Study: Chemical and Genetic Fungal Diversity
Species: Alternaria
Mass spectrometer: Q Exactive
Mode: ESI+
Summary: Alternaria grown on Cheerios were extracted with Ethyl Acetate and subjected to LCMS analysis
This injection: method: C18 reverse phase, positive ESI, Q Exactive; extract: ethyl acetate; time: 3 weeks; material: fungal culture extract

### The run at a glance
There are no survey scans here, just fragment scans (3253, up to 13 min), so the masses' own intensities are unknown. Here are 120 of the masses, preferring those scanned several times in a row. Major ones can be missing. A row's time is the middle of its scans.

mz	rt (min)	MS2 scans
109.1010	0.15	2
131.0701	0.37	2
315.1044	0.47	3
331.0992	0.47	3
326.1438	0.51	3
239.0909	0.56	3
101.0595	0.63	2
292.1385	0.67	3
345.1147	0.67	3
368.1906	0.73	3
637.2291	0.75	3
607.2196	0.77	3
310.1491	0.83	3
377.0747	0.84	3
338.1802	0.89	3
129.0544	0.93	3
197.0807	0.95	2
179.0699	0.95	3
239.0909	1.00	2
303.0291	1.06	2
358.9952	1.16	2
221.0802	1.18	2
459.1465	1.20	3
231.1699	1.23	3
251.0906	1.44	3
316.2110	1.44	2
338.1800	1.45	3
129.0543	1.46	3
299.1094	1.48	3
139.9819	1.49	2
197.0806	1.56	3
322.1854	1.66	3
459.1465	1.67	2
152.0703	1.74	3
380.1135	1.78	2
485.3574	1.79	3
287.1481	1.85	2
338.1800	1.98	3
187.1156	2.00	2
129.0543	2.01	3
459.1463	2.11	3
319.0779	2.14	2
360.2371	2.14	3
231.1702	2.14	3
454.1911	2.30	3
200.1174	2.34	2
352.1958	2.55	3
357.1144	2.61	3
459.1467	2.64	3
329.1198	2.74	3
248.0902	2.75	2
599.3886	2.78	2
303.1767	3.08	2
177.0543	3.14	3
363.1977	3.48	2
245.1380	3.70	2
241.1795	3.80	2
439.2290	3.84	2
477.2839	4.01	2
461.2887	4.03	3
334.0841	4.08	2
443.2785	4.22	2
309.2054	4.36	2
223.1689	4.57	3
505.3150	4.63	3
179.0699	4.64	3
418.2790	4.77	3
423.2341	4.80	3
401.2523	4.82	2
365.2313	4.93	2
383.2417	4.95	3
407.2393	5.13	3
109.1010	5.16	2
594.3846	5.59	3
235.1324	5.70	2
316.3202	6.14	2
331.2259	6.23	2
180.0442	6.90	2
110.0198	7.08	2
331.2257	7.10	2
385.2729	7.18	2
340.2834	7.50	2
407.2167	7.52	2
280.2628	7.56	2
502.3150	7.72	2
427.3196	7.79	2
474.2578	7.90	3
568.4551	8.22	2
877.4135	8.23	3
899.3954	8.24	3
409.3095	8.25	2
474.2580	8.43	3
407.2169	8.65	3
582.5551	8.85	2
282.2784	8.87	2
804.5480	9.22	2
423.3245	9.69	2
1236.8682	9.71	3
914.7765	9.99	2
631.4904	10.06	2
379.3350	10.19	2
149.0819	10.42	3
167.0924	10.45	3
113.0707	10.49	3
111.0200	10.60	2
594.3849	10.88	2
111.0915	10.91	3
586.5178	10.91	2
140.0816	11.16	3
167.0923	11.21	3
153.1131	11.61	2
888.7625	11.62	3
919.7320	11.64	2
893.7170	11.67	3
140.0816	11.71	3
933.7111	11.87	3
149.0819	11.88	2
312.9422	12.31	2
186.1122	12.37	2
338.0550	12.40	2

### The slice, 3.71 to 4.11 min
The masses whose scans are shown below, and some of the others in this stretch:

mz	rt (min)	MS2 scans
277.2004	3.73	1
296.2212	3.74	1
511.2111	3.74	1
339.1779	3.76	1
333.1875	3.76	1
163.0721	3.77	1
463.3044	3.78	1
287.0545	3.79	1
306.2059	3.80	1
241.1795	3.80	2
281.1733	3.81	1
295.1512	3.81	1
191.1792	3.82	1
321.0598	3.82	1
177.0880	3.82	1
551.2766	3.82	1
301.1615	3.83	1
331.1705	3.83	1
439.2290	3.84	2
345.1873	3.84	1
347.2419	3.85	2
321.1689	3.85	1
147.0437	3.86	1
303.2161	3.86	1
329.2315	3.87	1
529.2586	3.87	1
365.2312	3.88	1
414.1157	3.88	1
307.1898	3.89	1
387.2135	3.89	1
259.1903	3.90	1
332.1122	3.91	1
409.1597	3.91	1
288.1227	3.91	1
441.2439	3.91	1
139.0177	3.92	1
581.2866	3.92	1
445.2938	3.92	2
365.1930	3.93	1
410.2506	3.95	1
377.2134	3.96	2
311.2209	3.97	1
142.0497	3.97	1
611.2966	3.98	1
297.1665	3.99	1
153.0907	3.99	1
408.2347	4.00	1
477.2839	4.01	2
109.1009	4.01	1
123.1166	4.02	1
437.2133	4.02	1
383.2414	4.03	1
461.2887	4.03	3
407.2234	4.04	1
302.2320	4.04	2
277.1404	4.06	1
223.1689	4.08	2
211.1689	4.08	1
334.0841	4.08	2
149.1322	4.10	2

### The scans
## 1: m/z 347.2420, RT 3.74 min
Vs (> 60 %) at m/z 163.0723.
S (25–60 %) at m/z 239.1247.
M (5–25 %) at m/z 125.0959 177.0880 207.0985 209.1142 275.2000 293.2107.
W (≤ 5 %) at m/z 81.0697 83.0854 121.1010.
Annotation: Tentative composition C18H35O6+. Much of the strong signal is not assigned to this ion.

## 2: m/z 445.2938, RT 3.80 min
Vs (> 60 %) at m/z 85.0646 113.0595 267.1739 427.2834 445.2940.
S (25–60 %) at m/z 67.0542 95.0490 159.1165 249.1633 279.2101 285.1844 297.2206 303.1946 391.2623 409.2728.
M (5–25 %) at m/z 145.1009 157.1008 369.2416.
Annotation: The ion is C27H41O5+. (p = 1.00).
Peak formulas, by exact mass:
- 67.0542: C5H7+
- 85.0646: C5H9O+
- 95.0490: C6H7O+
- 113.0595: C6H9O2+
- 145.1009: C11H13+
- 157.1008: C12H13+
- 159.1165: C12H15+
- 267.1739: C19H23O+
- 279.2101: C21H27+
- 285.1844: C19H25O2+
- 297.2206: C21H29O+
- 303.1946: C19H27O3+
- 369.2416: C24H33O3+ (loss of C3H8O2)
- 391.2623: C27H35O2+ (loss of 3 H2O)
- 409.2728: C27H37O3+ (loss of 2 H2O)
- 427.2834: C27H39O4+ (loss of H2O)
- 445.2940: precursor

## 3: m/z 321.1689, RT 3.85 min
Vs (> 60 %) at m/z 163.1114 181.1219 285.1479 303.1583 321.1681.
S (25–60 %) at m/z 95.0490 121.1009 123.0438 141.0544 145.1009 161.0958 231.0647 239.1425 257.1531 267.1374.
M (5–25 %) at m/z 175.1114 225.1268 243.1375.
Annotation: Likely formula C18H24O5 ([M+H]+, ion C18H25O5+). (p = 0.97).
Peak formulas, by exact mass:
- 95.0490: C6H7O+
- 123.0438: C7H7O2+
- 141.0544: C7H9O3+
- 145.1009: C11H13+
- 161.0958: C11H13O+
- 163.1114: C11H15O+
- 175.1114: C12H15O+
- 181.1219: C11H17O2+
- 225.1268: C16H17O+
- 239.1425: C17H19O+
- 243.1375: C16H19O2+ (loss of C2H6O3)
- 257.1531: C17H21O2+ (loss of CH2O2 + H2O)
- 267.1374: C18H19O2+ (loss of 3 H2O)
- 285.1479: C18H21O3+ (loss of 2 H2O)
- 303.1583: C18H23O4+ (loss of H2O)
- 321.1681: precursor
Structure candidates for C18H24O5 [M+H]+, most likely first:
- CC12CCC3C(CCC4(O)C(O)C(=O)C=CC34O)C1CCC2=O 0.04
- Tricycloalternarene L, CC(CCC(=O)O)C1=CCC2(C)OC3=C(CC12)C(=O)CCC3O 0.03
- Tricycloalternarene a, CC(CCC(=O)O)C1=CCC2(C)OC3=C(CC12)C(=O)C(O)CC3 0.03
- none of these 0.90

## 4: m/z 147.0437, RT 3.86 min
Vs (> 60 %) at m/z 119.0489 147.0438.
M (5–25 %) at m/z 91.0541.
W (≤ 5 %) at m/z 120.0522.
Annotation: The ion is C9H7O2+. (p = 1.00).
Peak formulas, by exact mass:
- 91.0541: C7H7+ (loss of C2O2)
- 119.0489: C8H7O+ (loss of CO)
- 147.0438: precursor

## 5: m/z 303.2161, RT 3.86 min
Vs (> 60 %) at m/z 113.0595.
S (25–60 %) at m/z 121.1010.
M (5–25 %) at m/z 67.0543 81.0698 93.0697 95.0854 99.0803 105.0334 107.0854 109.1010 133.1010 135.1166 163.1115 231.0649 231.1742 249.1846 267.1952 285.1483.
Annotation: Tentative composition C16H31O5+. (p = 0.83).
Peak formulas, by exact mass:
- 67.0543: C5H7+
- 81.0698: C6H9+
- 93.0697: C7H9+
- 95.0854: C7H11+
- 99.0803: C6H11O+
- 105.0334: C7H5O+
- 107.0854: C8H11+
- 109.1010: C8H13+
- 113.0595: C6H9O2+
- 133.1010: C10H13+
- 135.1166: C10H15+
- 163.1115: C11H15O+
- 231.1742: C16H23O+
- 249.1846: C16H25O2+ (loss of 3 H2O)
- 267.1952: C16H27O3+ (loss of 2 H2O)

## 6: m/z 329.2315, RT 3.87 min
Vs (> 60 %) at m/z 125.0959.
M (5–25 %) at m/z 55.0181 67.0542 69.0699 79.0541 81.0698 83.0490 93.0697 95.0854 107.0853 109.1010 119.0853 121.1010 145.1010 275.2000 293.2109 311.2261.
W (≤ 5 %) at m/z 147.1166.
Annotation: The ion is C18H33O5+. (p = 1.00).
Peak formulas, by exact mass:
- 55.0181: C3H3O+
- 67.0542: C5H7+
- 69.0699: C5H9+
- 79.0541: C6H7+
- 81.0698: C6H9+
- 83.0490: C5H7O+
- 93.0697: C7H9+
- 95.0854: C7H11+
- 107.0853: C8H11+
- 109.1010: C8H13+
- 119.0853: C9H11+
- 125.0959: C8H13O+
- 145.1010: C11H13+
- 147.1166: C11H15+
- 275.2000: C18H27O2+ (loss of 3 H2O)
- 293.2109: C18H29O3+ (loss of 2 H2O)

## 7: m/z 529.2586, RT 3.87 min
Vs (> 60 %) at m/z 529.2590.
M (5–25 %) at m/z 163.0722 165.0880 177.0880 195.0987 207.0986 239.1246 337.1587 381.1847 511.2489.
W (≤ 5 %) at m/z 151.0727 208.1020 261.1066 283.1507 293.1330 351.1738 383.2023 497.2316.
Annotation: Formula only (level 4): C24H30F2N10O2, [M+H]+.
Peak formulas, by exact mass:
- 163.0722: C6H7N6+
- 165.0880: C6H9N6+
- 177.0880: C7H9N6+
- 283.1507: C16H21F2O2+
- 381.1847: C17H23F2N6O2+
- 497.2316: C23H27F2N10O+ (loss of CH4O)
- 511.2489: C24H29F2N10O+ (loss of H2O)
- 529.2590: precursor

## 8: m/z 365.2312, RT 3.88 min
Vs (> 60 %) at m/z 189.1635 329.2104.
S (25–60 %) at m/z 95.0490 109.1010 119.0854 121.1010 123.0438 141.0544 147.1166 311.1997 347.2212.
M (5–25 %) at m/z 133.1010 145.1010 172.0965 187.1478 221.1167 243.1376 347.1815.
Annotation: The ion is C21H33O5+. (p = 1.00).
Peak formulas, by exact mass:
- 95.0490: C6H7O+
- 109.1010: C8H13+
- 119.0854: C9H11+
- 123.0438: C7H7O2+
- 133.1010: C10H13+
- 141.0544: C7H9O3+
- 145.1010: C11H13+
- 147.1166: C11H15+
- 187.1478: C14H19+
- 189.1635: C14H21+
- 221.1167: C13H17O3+
- 311.1997: C21H27O2+ (loss of 3 H2O)
- 329.2104: C21H29O3+ (loss of 2 H2O)
- 347.2212: C21H31O4+ (loss of H2O)

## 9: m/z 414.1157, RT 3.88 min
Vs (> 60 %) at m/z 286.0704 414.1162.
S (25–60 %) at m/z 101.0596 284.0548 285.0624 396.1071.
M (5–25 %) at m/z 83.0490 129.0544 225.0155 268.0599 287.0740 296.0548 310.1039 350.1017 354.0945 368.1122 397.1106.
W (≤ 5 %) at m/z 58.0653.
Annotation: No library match. No confident formula. Precursor loses C2H4O2 to 354.0945. Small ions: 129.0544 C6H9O3+, 101.0596 C5H9O2+, 83.0490 C5H7O+, 58.0653 C3H8N+.

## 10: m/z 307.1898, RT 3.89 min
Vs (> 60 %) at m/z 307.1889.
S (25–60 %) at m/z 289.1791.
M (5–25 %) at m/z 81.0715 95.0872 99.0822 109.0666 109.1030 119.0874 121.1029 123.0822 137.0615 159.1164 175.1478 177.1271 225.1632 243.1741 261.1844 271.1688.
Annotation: The ion is C18H27O4+. (p = 0.99).
Peak formulas, by exact mass:
- 159.1164: C12H15+
- 175.1478: C13H19+
- 177.1271: C12H17O+
- 225.1632: C17H21+
- 243.1741: C17H23O+ (loss of CH2O2 + H2O)
- 261.1844: C17H25O2+ (loss of CH2O2)
- 271.1688: C18H23O2+ (loss of 2 H2O)
- 289.1791: C18H25O3+ (loss of H2O)
- 307.1889: precursor
Structure candidates for C18H26O4 [M+H]+, most likely first:
- CCC1=C(C=CC(O)CC=CCCCCC(=O)O)C(=O)CC1 0.05
- CCC1=C(C=CC(O)CC=CCCCCC(=O)O)CCC1=O 0.04
- CCC(O)C=CC1C=CC(=O)C1CC=CCCCCC(=O)O 0.04
- none of these 0.87

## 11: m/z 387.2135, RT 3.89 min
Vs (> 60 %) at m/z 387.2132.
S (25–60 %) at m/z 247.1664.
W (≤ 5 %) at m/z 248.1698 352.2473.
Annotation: Tentative composition C21H32NaO5+. A better scan would help confirm this. (p = 0.88).
Peak formulas, by exact mass:
- 247.1664: C14H24NaO2+
- 387.2132: precursor

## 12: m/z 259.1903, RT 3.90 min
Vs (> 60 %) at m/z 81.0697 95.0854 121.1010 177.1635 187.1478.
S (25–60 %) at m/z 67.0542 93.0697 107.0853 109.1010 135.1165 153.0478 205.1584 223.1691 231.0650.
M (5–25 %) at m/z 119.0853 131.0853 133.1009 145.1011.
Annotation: Likely formula C14H26O4 ([M+H]+, ion C14H27O4+). (p = 0.89).
Peak formulas, by exact mass:
- 67.0542: C5H7+
- 81.0697: C6H9+
- 93.0697: C7H9+
- 95.0854: C7H11+
- 107.0853: C8H11+
- 109.1010: C8H13+
- 119.0853: C9H11+
- 131.0853: C10H11+
- 133.1009: C10H13+
- 135.1165: C10H15+
- 145.1011: C11H13+
- 177.1635: C13H21+
- 187.1478: C14H19+
- 205.1584: C14H21O+ (loss of 3 H2O)
- 223.1691: C14H23O2+ (loss of 2 H2O)

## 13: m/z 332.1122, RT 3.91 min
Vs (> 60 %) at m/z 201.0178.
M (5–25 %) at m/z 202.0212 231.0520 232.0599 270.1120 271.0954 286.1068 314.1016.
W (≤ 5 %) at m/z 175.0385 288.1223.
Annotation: The ion is C17H18NO6+. (p = 1.00).
Peak formulas, by exact mass:
- 175.0385: C10H7O3+
- 232.0599: C12H10NO4+
- 270.1120: C16H16NO3+ (loss of CH2O3)
- 271.0954: C16H15O4+ (loss of CH3NO2)
- 286.1068: C16H16NO4+ (loss of CH2O2)
- 288.1223: C16H18NO4+ (loss of CO2)
- 314.1016: C17H16NO5+ (loss of H2O)

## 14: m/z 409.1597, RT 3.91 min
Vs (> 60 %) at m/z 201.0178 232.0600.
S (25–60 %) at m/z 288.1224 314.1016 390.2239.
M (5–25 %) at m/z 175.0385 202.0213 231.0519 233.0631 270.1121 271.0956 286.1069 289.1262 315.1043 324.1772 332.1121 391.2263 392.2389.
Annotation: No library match. Formula candidates: C19H25N2O8+, score 0.50. If right, neutral C19H24N2O8, [M+H]+. Assuming C19H25N2O8+: assigned ions: 332.1121 C17H18NO6+, 314.1016 C17H16NO5+, 288.1224 C16H18NO4+, 286.1069 C16H16NO4+, 271.0956 C16H15O4+, 270.1121 C16H16NO3+, 232.0600 C12H10NO4+, 175.0385 C10H7O3+.

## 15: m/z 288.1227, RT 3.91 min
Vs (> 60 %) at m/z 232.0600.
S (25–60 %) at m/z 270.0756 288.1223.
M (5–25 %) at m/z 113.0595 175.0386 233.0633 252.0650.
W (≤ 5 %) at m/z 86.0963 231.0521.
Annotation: Tentative composition C16H18NO4+. (p = 0.60).
Peak formulas, by exact mass:
- 86.0963: C5H12N+
- 113.0595: C6H9O2+
- 175.0386: C10H7O3+
- 232.0600: C12H10NO4+ (loss of C4H8)
- 288.1223: precursor

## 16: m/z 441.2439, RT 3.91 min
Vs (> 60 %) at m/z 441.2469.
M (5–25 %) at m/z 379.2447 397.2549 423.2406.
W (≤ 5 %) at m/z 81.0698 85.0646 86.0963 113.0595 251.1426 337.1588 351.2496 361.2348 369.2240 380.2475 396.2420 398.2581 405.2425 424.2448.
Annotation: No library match. No confident formula. Precursor loses CO2 to 397.2549. Small ions: 113.0595 C6H9O2+, 86.0963 C5H12N+, 85.0646 C5H9O+.

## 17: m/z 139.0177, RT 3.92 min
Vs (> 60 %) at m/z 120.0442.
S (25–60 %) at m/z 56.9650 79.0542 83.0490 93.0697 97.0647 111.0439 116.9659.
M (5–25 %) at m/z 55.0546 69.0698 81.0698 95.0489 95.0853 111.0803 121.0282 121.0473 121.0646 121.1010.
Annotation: Probably not a sample metabolite as such: calcium adduct ion, CaC4H7N2O+. A better scan would help confirm this. (p = 0.77)

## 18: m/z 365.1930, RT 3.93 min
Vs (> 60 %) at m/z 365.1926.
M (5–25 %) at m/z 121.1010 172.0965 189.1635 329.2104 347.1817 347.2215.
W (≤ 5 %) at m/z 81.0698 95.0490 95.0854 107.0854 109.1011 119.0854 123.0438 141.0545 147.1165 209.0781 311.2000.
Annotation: Likely formula C18H30O6 ([M+Na]+, ion C18H30NaO6+). (p = 0.93).
Peak formulas, by exact mass:
- 81.0698: C6H9+
- 95.0490: C6H7O+
- 95.0854: C7H11+
- 107.0854: C8H11+
- 109.1011: C8H13+
- 119.0854: C9H11+
- 123.0438: C7H7O2+
- 141.0545: C7H9O3+
- 147.1165: C11H15+
- 189.1635: C14H21+
- 209.0781: C9H14NaO4+
- 347.1817: C18H28NaO5+ (loss of H2O)
- 365.1926: precursor

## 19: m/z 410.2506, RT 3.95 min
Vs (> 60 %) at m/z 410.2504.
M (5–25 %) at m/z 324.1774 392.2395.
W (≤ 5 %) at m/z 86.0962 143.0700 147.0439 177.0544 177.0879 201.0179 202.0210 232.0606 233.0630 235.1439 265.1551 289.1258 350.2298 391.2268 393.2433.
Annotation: Tentative composition C20H37NNaO6+. (p = 0.85).
Peak formulas, by exact mass:
- 86.0962: C5H12N+
- 143.0700: C7H11O3+
- 147.0439: C9H7O2+
- 177.0544: C10H9O3+
- 177.0879: C9H14NaO2+
- 324.1774: C15H27NNaO5+ (loss of C5H10O)
- 350.2298: C18H33NNaO4+ (loss of C2H4O2)
- 392.2395: C20H35NNaO5+ (loss of H2O)
- 410.2504: precursor

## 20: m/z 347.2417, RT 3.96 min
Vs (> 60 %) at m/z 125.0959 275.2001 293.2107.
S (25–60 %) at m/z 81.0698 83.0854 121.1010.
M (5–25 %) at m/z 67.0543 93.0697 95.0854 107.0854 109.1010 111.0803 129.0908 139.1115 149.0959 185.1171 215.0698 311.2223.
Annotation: Likely formula C18H34O6 ([M+H]+, ion C18H35O6+). (p = 0.98).
Peak formulas, by exact mass:
- 67.0543: C5H7+
- 81.0698: C6H9+
- 83.0854: C6H11+
- 93.0697: C7H9+
- 95.0854: C7H11+
- 107.0854: C8H11+
- 109.1010: C8H13+
- 111.0803: C7H11O+
- 125.0959: C8H13O+
- 129.0908: C7H13O2+
- 139.1115: C9H15O+
- 149.0959: C10H13O+
- 185.1171: C10H17O3+
- 275.2001: C18H27O2+
- 293.2107: C18H29O3+ (loss of 3 H2O)

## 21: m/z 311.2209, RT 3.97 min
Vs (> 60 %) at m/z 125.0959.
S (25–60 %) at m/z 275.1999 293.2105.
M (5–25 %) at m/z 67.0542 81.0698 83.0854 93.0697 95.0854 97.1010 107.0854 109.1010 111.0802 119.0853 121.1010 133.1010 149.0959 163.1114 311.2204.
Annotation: The ion is C18H31O4+. (p = 1.00). Likely class: Fatty Acyls.
Peak formulas, by exact mass:
- 67.0542: C5H7+
- 81.0698: C6H9+
- 83.0854: C6H11+
- 93.0697: C7H9+
- 95.0854: C7H11+
- 97.1010: C7H13+
- 107.0854: C8H11+
- 109.1010: C8H13+
- 111.0802: C7H11O+
- 119.0853: C9H11+
- 125.0959: C8H13O+
- 133.1010: C10H13+
- 149.0959: C10H13O+
- 163.1114: C11H15O+
- 275.1999: C18H27O2+ (loss of 2 H2O)
- 293.2105: C18H29O3+ (loss of H2O)
- 311.2204: precursor

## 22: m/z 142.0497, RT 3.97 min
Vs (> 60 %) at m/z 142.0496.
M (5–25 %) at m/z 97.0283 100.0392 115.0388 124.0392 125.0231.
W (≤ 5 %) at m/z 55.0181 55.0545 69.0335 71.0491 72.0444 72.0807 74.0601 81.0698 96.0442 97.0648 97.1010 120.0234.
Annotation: The ion is C6H8NO3+. (p = 0.99).
Peak formulas, by exact mass:
- 55.0181: C3H3O+ (loss of C3H5NO2)
- 55.0545: C4H7+ (loss of C2HNO3)
- 69.0335: C4H5O+ (loss of C2H3NO2)
- 71.0491: C4H7O+ (loss of C2HNO2)
- 72.0444: C3H6NO+ (loss of C3H2O2)
- 96.0442: C5H6NO+ (loss of CH2O2)
- 97.0283: C5H5O2+ (loss of CH3NO)
- 100.0392: C4H6NO2+ (loss of C2H2O)
- 115.0388: C5H7O3+ (loss of HCN)
- 124.0392: C6H6NO2+ (loss of H2O)
- 125.0231: C6H5O3+ (loss of NH3)
- 142.0496: precursor

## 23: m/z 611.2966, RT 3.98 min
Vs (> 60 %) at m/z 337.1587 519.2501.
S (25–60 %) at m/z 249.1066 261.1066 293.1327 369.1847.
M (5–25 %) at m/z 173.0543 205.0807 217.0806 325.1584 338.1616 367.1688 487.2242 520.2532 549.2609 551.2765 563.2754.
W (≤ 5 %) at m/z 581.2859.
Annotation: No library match. No confident formula. Precursor loses C2H4O2 to 551.2765.

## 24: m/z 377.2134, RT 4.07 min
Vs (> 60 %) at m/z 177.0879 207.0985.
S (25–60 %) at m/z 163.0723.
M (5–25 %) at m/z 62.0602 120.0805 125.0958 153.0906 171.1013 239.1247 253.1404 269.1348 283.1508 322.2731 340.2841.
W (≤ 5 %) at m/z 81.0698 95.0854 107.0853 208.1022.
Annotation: Level 3: C14H28N6O6 | [M+H]+ | C(OC)N(CO)c1nc(N(COC)COC)nc(N(COC)COC)n1 or isomer.
Peak formulas, by exact mass:
- 81.0698: C6H9+
- 95.0854: C7H11+
- 107.0853: C8H11+
- 163.0723: C6H7N6+
- 177.0879: C7H9N6+
- 207.0985: C8H11N6O+
- 283.1508: C11H19N6O3+

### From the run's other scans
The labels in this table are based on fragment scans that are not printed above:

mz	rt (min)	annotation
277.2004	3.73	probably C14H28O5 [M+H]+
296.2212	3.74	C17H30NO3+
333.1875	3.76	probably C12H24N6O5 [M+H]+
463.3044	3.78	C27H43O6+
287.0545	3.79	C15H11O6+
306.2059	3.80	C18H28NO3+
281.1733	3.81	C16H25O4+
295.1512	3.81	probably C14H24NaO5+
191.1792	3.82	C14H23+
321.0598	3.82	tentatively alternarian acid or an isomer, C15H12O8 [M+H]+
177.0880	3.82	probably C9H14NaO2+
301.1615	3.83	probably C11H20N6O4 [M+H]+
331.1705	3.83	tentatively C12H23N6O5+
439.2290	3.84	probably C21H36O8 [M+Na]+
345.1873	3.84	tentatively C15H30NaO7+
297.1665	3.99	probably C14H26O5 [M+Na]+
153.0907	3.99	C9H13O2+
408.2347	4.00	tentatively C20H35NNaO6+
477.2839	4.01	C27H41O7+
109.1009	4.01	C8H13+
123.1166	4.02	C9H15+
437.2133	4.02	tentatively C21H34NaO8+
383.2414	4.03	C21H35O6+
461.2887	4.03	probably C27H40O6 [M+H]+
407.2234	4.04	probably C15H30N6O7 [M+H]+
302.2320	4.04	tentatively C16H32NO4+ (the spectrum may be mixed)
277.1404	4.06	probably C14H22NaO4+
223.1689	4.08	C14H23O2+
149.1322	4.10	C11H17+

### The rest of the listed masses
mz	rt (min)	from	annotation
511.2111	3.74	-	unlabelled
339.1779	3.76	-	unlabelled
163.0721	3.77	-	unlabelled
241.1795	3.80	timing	probably [M+H-2H2O]+ of the molecule that gives 277.2004 (C14H28O5)
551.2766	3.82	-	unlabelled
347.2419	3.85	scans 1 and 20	probably C18H34O6 [M+H]+
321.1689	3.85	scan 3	probably C18H24O5 [M+H]+
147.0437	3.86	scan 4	C9H7O2+
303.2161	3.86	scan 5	tentatively C16H31O5+
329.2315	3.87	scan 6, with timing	probably [M+H-H2O]+ of the molecule that gives 347.2419 (C18H34O6)
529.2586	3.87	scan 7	probably C24H30F2N10O2 [M+H]+
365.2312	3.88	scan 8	C21H33O5+
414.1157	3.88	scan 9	unlabelled
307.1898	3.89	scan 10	C18H27O4+
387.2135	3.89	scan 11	tentatively C21H32NaO5+
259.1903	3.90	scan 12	probably C14H26O4 [M+H]+
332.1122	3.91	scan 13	C17H18NO6+
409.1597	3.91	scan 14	unlabelled
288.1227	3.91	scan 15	tentatively C16H18NO4+
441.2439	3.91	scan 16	unlabelled
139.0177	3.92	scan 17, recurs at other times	probably a calcium adduct ion (perhaps background, or a peak's tail)
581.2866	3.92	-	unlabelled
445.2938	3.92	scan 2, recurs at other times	C27H41O5+ (perhaps background, or a peak's tail)
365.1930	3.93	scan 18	probably C18H30O6 [M+Na]+
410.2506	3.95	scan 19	tentatively C20H37NNaO6+
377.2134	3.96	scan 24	tentatively COCN(CO)c1nc(N(COC)COC)nc(N(COC)COC)n1 or an isomer, C14H28N6O6 [M+H]+, usually a lab contaminant
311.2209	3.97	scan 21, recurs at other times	C18H31O4+ (perhaps background, or a peak's tail)
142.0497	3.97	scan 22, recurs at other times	C6H8NO3+ (perhaps background, or a peak's tail)
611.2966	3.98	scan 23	unlabelled
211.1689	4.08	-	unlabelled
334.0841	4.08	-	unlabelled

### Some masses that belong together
- At 3.73 min, 2 masses probably come from one molecule, C14H28O5: 277.2004 [M+H]+ and 241.1795 [M+H-2H2O]+.
- At 3.85 min, 2 masses probably come from one molecule, C18H34O6: 347.2419 [M+H]+ and 329.2315 [M+H-H2O]+.